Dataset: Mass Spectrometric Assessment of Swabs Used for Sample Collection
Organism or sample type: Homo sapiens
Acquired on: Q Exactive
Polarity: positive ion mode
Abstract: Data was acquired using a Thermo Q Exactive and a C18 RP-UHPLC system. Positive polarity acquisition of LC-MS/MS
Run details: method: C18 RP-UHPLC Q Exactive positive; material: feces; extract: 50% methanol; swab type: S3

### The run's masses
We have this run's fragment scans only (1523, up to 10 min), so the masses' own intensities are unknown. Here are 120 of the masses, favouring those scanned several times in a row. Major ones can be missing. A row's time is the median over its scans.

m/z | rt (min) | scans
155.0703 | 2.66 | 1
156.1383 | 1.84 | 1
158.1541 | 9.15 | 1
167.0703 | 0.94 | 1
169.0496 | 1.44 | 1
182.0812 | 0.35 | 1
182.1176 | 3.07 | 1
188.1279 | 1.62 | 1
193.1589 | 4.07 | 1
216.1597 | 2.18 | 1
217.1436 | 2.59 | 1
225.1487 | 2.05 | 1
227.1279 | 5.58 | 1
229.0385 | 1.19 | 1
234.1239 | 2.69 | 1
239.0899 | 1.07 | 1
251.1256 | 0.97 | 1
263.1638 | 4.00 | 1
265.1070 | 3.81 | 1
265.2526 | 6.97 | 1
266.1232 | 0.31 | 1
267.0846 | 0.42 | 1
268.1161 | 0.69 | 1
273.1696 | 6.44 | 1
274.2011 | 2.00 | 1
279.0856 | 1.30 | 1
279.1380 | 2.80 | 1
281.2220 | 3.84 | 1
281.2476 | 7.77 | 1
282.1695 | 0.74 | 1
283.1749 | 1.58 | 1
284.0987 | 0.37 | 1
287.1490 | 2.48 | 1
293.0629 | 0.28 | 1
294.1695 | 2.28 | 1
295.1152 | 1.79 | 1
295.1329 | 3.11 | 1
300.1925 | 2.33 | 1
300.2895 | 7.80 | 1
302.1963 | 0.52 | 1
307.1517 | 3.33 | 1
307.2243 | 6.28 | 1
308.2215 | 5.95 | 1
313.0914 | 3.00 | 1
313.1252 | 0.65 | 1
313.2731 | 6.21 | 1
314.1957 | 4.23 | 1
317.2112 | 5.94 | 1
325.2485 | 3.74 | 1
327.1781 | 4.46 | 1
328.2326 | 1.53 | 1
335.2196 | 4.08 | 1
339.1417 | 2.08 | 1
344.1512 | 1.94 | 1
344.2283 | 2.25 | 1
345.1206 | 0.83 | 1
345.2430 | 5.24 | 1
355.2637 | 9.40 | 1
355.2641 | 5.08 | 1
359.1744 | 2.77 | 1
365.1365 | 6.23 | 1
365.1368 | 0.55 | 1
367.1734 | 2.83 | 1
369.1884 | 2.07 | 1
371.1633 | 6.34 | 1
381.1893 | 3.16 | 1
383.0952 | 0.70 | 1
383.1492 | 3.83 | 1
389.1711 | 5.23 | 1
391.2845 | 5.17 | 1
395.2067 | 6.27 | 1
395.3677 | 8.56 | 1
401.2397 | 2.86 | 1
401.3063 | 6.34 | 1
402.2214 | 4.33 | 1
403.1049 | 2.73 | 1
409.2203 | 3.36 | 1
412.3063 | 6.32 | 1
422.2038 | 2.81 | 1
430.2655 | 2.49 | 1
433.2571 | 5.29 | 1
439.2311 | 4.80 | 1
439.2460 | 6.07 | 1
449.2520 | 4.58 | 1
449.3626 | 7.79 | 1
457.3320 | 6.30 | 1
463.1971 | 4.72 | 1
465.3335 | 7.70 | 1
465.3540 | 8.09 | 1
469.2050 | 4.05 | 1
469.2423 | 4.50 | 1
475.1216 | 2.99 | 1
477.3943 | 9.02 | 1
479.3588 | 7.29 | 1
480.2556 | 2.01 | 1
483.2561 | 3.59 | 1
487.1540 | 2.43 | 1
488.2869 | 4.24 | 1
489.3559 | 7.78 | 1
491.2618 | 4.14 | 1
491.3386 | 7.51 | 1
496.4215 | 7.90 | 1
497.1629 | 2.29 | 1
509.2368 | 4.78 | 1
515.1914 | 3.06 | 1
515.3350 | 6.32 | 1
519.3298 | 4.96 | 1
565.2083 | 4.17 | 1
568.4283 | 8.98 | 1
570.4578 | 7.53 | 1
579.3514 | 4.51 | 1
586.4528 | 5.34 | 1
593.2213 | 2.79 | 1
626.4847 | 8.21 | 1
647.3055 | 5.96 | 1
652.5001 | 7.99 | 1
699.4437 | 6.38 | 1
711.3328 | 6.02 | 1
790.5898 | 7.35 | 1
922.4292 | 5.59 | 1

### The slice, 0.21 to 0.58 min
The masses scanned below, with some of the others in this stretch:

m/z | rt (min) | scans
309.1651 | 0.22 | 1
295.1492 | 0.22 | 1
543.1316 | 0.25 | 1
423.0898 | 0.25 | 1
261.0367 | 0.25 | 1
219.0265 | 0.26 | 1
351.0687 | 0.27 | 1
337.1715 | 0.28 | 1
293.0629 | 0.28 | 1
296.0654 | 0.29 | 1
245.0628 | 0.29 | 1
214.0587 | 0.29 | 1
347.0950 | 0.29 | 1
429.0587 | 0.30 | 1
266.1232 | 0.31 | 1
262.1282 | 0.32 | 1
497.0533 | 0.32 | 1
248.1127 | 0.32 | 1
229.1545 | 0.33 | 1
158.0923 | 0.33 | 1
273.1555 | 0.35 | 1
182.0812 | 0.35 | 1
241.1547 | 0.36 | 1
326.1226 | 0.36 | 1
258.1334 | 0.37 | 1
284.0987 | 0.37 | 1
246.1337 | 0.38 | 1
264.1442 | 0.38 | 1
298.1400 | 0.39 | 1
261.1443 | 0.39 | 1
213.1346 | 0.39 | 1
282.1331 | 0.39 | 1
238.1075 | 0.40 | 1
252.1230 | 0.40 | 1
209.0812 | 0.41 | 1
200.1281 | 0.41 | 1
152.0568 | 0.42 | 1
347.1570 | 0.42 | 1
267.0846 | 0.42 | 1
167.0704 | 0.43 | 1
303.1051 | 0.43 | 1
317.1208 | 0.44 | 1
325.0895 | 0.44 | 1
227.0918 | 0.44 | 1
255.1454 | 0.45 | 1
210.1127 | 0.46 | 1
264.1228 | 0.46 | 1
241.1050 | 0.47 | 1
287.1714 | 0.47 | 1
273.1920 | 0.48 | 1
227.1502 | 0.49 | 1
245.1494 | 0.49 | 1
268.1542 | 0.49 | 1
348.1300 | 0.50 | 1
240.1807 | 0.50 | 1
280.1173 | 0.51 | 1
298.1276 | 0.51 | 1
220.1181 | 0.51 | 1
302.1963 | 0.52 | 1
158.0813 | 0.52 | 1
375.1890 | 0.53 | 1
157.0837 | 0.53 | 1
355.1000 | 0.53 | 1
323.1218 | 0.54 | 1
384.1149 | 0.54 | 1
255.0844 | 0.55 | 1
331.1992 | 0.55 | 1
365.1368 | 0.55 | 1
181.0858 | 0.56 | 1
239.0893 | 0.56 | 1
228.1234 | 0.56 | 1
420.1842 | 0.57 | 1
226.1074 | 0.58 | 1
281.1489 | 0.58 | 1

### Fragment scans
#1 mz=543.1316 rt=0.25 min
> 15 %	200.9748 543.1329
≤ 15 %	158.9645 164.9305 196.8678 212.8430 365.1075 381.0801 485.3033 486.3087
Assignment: Composition C21H28NaO15+; not identified further. A better scan would help confirm this.

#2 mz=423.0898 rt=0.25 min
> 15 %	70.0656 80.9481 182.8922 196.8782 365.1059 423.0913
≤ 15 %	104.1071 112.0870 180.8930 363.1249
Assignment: Likely inorganic or metal-containing ion. Estimated probability 0.80.

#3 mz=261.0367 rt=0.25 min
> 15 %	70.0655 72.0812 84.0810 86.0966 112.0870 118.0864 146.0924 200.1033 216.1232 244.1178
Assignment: Small ions: 112.0870 C5H10N3+, 84.0810 C5H10N+, 70.0655 C4H8N+. Often a marker: 84.0810 (lysine or pipecolate immonium), 70.0655 (proline immonium); isomers are possible.

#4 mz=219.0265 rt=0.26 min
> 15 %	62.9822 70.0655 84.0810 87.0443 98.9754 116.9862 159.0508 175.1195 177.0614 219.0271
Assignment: Small ions: 70.0655 C4H8N+. Often a marker: 70.0655 (proline immonium); isomers are possible.

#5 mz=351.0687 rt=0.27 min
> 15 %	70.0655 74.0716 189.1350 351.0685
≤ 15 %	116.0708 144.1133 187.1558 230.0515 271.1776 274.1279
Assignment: Small ions: 144.1133 C6H14N3O+, 116.0708 C5H10NO2+, 74.0716 C2H8N3+, 70.0655 C4H8N+. Often a marker: 70.0655 (proline immonium); isomers are possible.

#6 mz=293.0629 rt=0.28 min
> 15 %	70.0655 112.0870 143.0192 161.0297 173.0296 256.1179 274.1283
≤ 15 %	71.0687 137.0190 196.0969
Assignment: Small ions: 112.0870 C5H10N3+, 70.0655 C4H8N+. Often a marker: 70.0655 (proline immonium); isomers are possible.

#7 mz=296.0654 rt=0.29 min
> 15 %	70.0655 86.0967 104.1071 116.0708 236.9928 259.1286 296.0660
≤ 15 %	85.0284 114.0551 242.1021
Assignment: Candidate ion formulas, none certain: C11H16NNaO5P+ 0.15. Neutral losses: C3H9N to 236.9928. Small ions: 116.0708 C5H10NO2+, 104.1071 C5H14NO+, 86.0967 C5H12N+, 85.0284 C4H5O2+, 70.0655 C4H8N+. Often a marker: 104.1071 (choline), 86.0967 (leucine or isoleucine immonium), 70.0655 (proline immonium); isomers are possible.

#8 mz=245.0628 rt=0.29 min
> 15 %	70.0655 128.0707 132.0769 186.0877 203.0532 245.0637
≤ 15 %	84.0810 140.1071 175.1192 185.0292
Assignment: Neutral losses: C2H2O to 203.0532.

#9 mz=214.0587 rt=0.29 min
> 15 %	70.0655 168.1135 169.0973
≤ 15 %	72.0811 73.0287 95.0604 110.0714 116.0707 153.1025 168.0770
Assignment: Fragment formulas: 116.0707 C5H10NO2+, 70.0655 C4H8N+. Likely formula C6H13N3O3 ([M+K]+, ion C6H13KN3O3+). Some main peaks are unassigned, so the spectrum may be mixed.

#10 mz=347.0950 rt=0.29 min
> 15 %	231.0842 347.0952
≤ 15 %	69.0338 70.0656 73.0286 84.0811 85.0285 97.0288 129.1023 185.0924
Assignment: Small ions: 129.1023 C6H13N2O+, 97.0288 C5H5O2+, 85.0285 C4H5O2+, 73.0286 C3H5O2+, 70.0656 C4H8N+. Often a marker: 70.0656 (proline immonium); isomers are possible.

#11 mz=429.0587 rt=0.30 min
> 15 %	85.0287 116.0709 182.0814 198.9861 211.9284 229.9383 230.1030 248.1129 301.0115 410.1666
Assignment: Small ions: 116.0709 C5H10NO2+, 85.0287 C4H5O2+.

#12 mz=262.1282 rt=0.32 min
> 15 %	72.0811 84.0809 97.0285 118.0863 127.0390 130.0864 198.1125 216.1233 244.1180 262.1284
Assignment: Fragment formulas: 244.1180 C11H18NO5+, 216.1233 C10H18NO4+, 118.0863 C5H12NO2+, 72.0811 C4H10N+. Composition C11H20NO6+; not identified further. Estimated probability 1.00. Class: Carboxylic acids and derivatives.
Chance of each structure for C11H21NO7 [M+H-H2O]+: 16% N-(1-Deoxy-1-fructosyl)valine, CC(C)C(NCC1(O)OC(CO)C(O)C1O)C(=O)O; 10% CC(C)C(NCC(=O)C(O)C(O)C(O)CO)C(=O)O; 4% N-(1-deoxy-fructopyranos-1-yl)-valine betaine, CC(C)C(NCC1(O)OCC(O)C(O)C1O)C(=O)O; 70% none of these

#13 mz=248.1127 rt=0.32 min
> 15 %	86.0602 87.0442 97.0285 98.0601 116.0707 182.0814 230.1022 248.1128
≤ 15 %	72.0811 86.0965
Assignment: Fragments: 230.1022 C10H16NO5+, 98.0601 C5H8NO+, 87.0442 C4H7O2+. Composition C10H18NO6+; not identified further. Estimated probability 1.00. Class: Carboxylic acids and derivatives.

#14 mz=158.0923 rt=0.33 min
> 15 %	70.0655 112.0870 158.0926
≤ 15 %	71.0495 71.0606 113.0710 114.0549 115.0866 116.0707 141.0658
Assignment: Fragment formulas: 113.0710 C5H9N2O+, 112.0870 C5H10N3+, 70.0655 C4H8N+. Composition C6H12N3O2+; not identified further. Estimated probability 1.00. Class: Carboxylic acids and derivatives.

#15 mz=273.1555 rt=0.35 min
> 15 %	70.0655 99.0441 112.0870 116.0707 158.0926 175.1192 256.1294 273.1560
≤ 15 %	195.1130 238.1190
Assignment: Assigned product ions: 175.1192 C6H15N4O2+, 158.0926 C6H12N3O2+, 99.0441 C5H7O2+, 70.0655 C4H8N+. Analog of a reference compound (CCC=CC(=O)NC(CCCNC(=N)N)C(=O)O); mass difference +15.9949, +O. That gives C11H20N4O4 ([M+H]+). Most simply an extra oxygen (hydroxylated or oxidized form), position undetermined. Treat the relationship as a lead only.

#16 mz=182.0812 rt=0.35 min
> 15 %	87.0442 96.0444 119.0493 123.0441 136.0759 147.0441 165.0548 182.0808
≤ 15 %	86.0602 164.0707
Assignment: Fragment formulas: 136.0759 C8H10NO+, 96.0444 C5H6NO+. Composition C9H12NO3+; not identified further. Estimated probability 1.00.

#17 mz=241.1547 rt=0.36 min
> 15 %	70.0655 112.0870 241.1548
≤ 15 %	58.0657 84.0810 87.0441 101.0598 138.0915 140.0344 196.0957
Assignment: Fragment formulas: 140.0344 C6H6NO3+, 138.0915 C8H12NO+, 101.0598 C5H9O2+, 70.0655 C4H8N+. Tentative composition C12H21N2O3+. Estimated probability 0.63.

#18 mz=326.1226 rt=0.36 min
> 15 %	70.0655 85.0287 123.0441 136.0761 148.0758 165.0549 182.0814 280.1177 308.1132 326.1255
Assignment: Assigned product ions: 308.1132 C15H18NO6+, 280.1177 C14H18NO5+, 182.0814 C9H12NO3+, 165.0549 C9H9O3+, 148.0758 C9H10NO+, 136.0761 C8H10NO+. Tentative composition C15H20NO7+. Estimated probability 0.89. Class: Carboxylic acids and derivatives.
Chance of each structure for C15H21NO8 [M+H-H2O]+: 10% N-Fructosyl tyrosine, O=C(O)C(Cc1ccc(O)cc1)NCC1(O)OC(CO)C(O)C1O; 6% O=C(O)C(Cc1ccc(O)cc1)NC1(CO)OC(CO)C(O)C1O; 4% N-(1-deoxy-fructopyranos-1-yl)-tyrosine betaine, O=C(O)C(Cc1ccc(O)cc1)NCC1(O)OCC(O)C(O)C1O; 80% none of these

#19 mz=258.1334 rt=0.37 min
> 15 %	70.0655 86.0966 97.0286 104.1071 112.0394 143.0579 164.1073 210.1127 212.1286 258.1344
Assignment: Fragment formulas: 212.1286 C11H18NO3+, 104.1071 C5H14NO+, 97.0286 C5H5O2+. Composition C12H20NO5+; not identified further. Estimated probability 0.99.

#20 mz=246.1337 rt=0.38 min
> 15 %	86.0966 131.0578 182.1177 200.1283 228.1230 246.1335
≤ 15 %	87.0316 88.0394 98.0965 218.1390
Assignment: Assigned product ions: 228.1230 C11H18NO4+, 218.1390 C10H20NO4+, 200.1283 C10H18NO3+, 182.1177 C10H16NO2+, 98.0965 C6H12N+, 86.0966 C5H12N+. Composition C11H20NO5+; not identified further. Estimated probability 1.00. Class: Carboxylic acids and derivatives.

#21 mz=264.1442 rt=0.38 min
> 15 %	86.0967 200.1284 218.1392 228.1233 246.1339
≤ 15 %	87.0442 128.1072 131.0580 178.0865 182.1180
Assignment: Assigned ions: 246.1339 C11H20NO5+, 200.1284 C10H18NO3+. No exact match. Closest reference: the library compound, CC(C)(C)C(N)C(=O)OCC(=O)C(O)C(O)C(O)CO ([M+H]+ 294.1547), shifted by -30.0106 (-CH2O). Ion C11H22NO6+, neutral C11H21NO6. The formula is firmer than the structure.

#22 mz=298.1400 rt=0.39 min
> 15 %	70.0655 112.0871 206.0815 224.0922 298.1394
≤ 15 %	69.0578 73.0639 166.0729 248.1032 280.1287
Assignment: Fragment formulas: 112.0871 C5H10N3+, 70.0655 C4H8N+. Ion C13H20N3O5+; neutral C13H19N3O5, RDBE 6; structure open.

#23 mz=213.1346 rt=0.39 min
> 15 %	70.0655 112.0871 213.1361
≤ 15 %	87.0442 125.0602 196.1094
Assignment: Assigned ions: 112.0871 C5H10N3+, 70.0655 C4H8N+. Composition C9H17N4O2+; not identified further. Estimated probability 0.99.

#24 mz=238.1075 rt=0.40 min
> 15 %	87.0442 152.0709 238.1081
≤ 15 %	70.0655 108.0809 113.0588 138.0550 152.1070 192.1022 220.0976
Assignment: Assigned ions: 152.0709 C8H10NO2+, 87.0442 C4H7O2+. Likely formula C12H15NO4 ([M+H]+, ion C12H16NO4+). Estimated probability 0.84.

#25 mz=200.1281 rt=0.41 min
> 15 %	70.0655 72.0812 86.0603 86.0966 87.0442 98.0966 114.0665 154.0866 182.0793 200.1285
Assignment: Fragment formulas: 98.0966 C6H12N+, 86.0603 C4H8NO+. Composition C10H18NO3+; not identified further. Estimated probability 0.98.

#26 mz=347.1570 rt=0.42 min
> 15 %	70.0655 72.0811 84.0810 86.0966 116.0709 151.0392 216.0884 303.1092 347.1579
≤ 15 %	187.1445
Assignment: Small ions: 116.0709 C5H10NO2+, 86.0966 C5H12N+, 84.0810 C5H10N+, 72.0811 C4H10N+, 70.0655 C4H8N+. Often a marker: 86.0966 (leucine or isoleucine immonium), 84.0810 (lysine or pipecolate immonium), 70.0655 (proline immonium); isomers are possible.

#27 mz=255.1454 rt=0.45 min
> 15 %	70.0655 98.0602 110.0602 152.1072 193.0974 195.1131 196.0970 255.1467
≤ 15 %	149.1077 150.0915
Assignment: Peaks explained: 196.0970 C10H14NO3+, 70.0655 C4H8N+. Likely formula C11H18N4O3 ([M+H]+, ion C11H19N4O3+). Estimated probability 0.78. Class: Carboxylic acids and derivatives.

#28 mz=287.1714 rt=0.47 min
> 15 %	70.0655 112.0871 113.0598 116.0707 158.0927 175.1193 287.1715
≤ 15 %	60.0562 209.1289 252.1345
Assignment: Fragment formulas: 175.1193 C6H15N4O2+, 158.0927 C6H12N3O2+, 113.0598 C6H9O2+. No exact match. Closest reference: a known compound, CCC=CC(=O)NC(CCCNC(=N)N)C(=O)O ([M+H]+ 257.1608), shifted by +30.0106 (+CH2O). Likely C12H22N4O4, observed as [M+H]+. The formula is firmer than the structure.

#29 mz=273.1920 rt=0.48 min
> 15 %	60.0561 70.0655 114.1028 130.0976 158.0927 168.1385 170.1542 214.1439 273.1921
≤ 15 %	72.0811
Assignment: Assigned ions: 170.1542 C10H20NO+, 168.1385 C10H18NO+, 70.0655 C4H8N+. Likely formula C12H24N4O3 ([M+H]+, ion C12H25N4O3+). Estimated probability 0.97.

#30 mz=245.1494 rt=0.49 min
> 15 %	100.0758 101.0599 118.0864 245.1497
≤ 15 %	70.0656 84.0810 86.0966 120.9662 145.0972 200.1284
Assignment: Fragments: 200.1284 C10H18NO3+, 118.0864 C5H12NO2+, 101.0599 C5H9O2+, 100.0758 C5H10NO+. Composition C11H21N2O4+; not identified further. Estimated probability 1.00. Class: Carboxylic acids and derivatives.

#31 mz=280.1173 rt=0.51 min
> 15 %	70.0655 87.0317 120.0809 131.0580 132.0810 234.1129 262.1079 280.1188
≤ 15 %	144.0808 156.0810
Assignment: Assigned product ions: 262.1079 C14H16NO4+, 234.1129 C13H16NO3+, 120.0809 C8H10N+. Composition C14H18NO5+; not identified further. Estimated probability 0.99. Class: Carboxylic acids and derivatives.

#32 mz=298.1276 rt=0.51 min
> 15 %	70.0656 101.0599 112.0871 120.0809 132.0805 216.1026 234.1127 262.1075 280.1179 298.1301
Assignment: Fragments: 234.1127 C13H16NO3+, 70.0656 C4H8N+. Likely formula C14H19NO6 ([M+H]+, ion C14H20NO6+). Estimated probability 0.93.
Chance of each structure for C14H19NO6 [M+H]+: 15% O=C(O)C(Cc1ccccc1)NCC1(O)OCC(O)C1O; 13% O=C(O)C(Cc1ccccc1)NCC(=O)C(O)C(O)CO; 72% none of these

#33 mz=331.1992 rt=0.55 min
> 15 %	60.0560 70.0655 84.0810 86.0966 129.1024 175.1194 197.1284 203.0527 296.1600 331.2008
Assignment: Small ions: 129.1024 C6H13N2O+, 86.0966 C5H12N+, 84.0810 C5H10N+, 70.0655 C4H8N+. Often a marker: 86.0966 (leucine or isoleucine immonium), 84.0810 (lysine or pipecolate immonium), 70.0655 (proline immonium); isomers are possible.

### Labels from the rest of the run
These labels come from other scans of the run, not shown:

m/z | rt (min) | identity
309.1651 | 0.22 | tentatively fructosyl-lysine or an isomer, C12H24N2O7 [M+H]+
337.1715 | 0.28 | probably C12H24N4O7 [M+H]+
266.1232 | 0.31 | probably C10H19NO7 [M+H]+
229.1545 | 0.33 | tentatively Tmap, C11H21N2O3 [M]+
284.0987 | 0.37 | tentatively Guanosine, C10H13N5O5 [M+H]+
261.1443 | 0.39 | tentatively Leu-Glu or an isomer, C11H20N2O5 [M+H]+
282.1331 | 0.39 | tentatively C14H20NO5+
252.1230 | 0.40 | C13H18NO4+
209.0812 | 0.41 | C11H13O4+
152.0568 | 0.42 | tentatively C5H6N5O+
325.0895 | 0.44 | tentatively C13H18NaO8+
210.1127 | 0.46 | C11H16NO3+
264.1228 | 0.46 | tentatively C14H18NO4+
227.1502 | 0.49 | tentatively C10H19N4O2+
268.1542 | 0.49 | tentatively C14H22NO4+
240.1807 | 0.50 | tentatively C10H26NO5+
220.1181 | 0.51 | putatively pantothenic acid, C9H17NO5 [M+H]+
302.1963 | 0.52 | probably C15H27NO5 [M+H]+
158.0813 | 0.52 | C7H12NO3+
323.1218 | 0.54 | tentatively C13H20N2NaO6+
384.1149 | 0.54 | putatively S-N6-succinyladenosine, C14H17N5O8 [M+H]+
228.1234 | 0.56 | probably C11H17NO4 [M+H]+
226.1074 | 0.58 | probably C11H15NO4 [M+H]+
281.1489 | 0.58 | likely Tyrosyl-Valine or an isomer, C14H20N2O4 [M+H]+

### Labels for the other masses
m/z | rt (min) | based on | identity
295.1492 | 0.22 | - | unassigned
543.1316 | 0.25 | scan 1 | probably C21H28NaO15+
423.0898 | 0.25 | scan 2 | probably an inorganic or metal-containing ion
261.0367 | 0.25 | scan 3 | unassigned
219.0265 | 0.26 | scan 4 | unassigned
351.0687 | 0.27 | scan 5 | unassigned
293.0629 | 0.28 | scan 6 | unassigned
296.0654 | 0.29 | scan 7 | unassigned
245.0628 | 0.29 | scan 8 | unassigned
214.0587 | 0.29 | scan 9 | probably C6H13N3O3 [M+K]+ (the spectrum may be mixed)
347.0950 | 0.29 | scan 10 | unassigned
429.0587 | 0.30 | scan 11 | unassigned
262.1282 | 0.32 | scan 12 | C11H20NO6+
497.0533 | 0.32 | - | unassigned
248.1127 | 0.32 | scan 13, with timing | probably [M+H-H2O]+ of the molecule that gives 266.1232 (C10H19NO7)
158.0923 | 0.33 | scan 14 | C6H12N3O2+
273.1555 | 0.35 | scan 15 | probably C11H20N4O4 [M+H]+
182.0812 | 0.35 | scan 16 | C9H12NO3+
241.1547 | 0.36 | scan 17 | tentatively C12H21N2O3+
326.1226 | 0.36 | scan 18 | tentatively C15H20NO7+
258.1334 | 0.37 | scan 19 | C12H20NO5+
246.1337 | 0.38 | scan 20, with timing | probably [M+H-H2O]+ of the molecule that gives 264.1442 (C11H21NO6)
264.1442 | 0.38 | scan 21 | probably C11H21NO6 [M+H]+
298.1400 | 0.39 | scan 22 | C13H20N3O5+
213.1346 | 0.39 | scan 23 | C9H17N4O2+
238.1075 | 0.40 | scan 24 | probably C12H15NO4 [M+H]+
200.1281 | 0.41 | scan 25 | C10H18NO3+
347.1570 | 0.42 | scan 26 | unassigned
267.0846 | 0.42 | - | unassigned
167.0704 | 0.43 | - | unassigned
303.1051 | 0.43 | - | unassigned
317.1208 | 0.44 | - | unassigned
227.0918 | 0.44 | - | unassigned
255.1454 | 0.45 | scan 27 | probably C11H18N4O3 [M+H]+
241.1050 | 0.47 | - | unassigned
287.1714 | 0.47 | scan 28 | probably C12H22N4O4 [M+H]+
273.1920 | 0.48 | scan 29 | probably C12H24N4O3 [M+H]+
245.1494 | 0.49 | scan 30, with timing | probably [M+NH4]+ of the molecule that gives 228.1234 (C11H17NO4)
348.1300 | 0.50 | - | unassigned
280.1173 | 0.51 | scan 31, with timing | probably [M+H-H2O]+ of the molecule that gives 298.1276 (C14H19NO6)
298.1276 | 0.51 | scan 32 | probably C14H19NO6 [M+H]+
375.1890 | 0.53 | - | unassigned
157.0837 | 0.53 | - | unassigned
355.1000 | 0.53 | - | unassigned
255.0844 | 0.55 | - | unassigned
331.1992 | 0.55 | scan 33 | unassigned
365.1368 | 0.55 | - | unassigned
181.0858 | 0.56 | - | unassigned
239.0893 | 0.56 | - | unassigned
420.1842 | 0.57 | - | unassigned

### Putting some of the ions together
- At 0.31 min, 2 masses probably come from one molecule, C10H19NO7: 266.1232 [M+H]+ and 248.1127 [M+H-H2O]+.
- At 0.38 min, 2 masses probably come from one molecule, C11H21NO6: 264.1442 [M+H]+ and 246.1337 [M+H-H2O]+.
- At 0.51 min, 2 masses probably come from one molecule, C14H19NO6: 298.1276 [M+H]+ and 280.1173 [M+H-H2O]+.
- At 0.56 min, 2 masses probably come from one molecule, C11H17NO4: 228.1234 [M+H]+ and 245.1494 [M+NH4]+.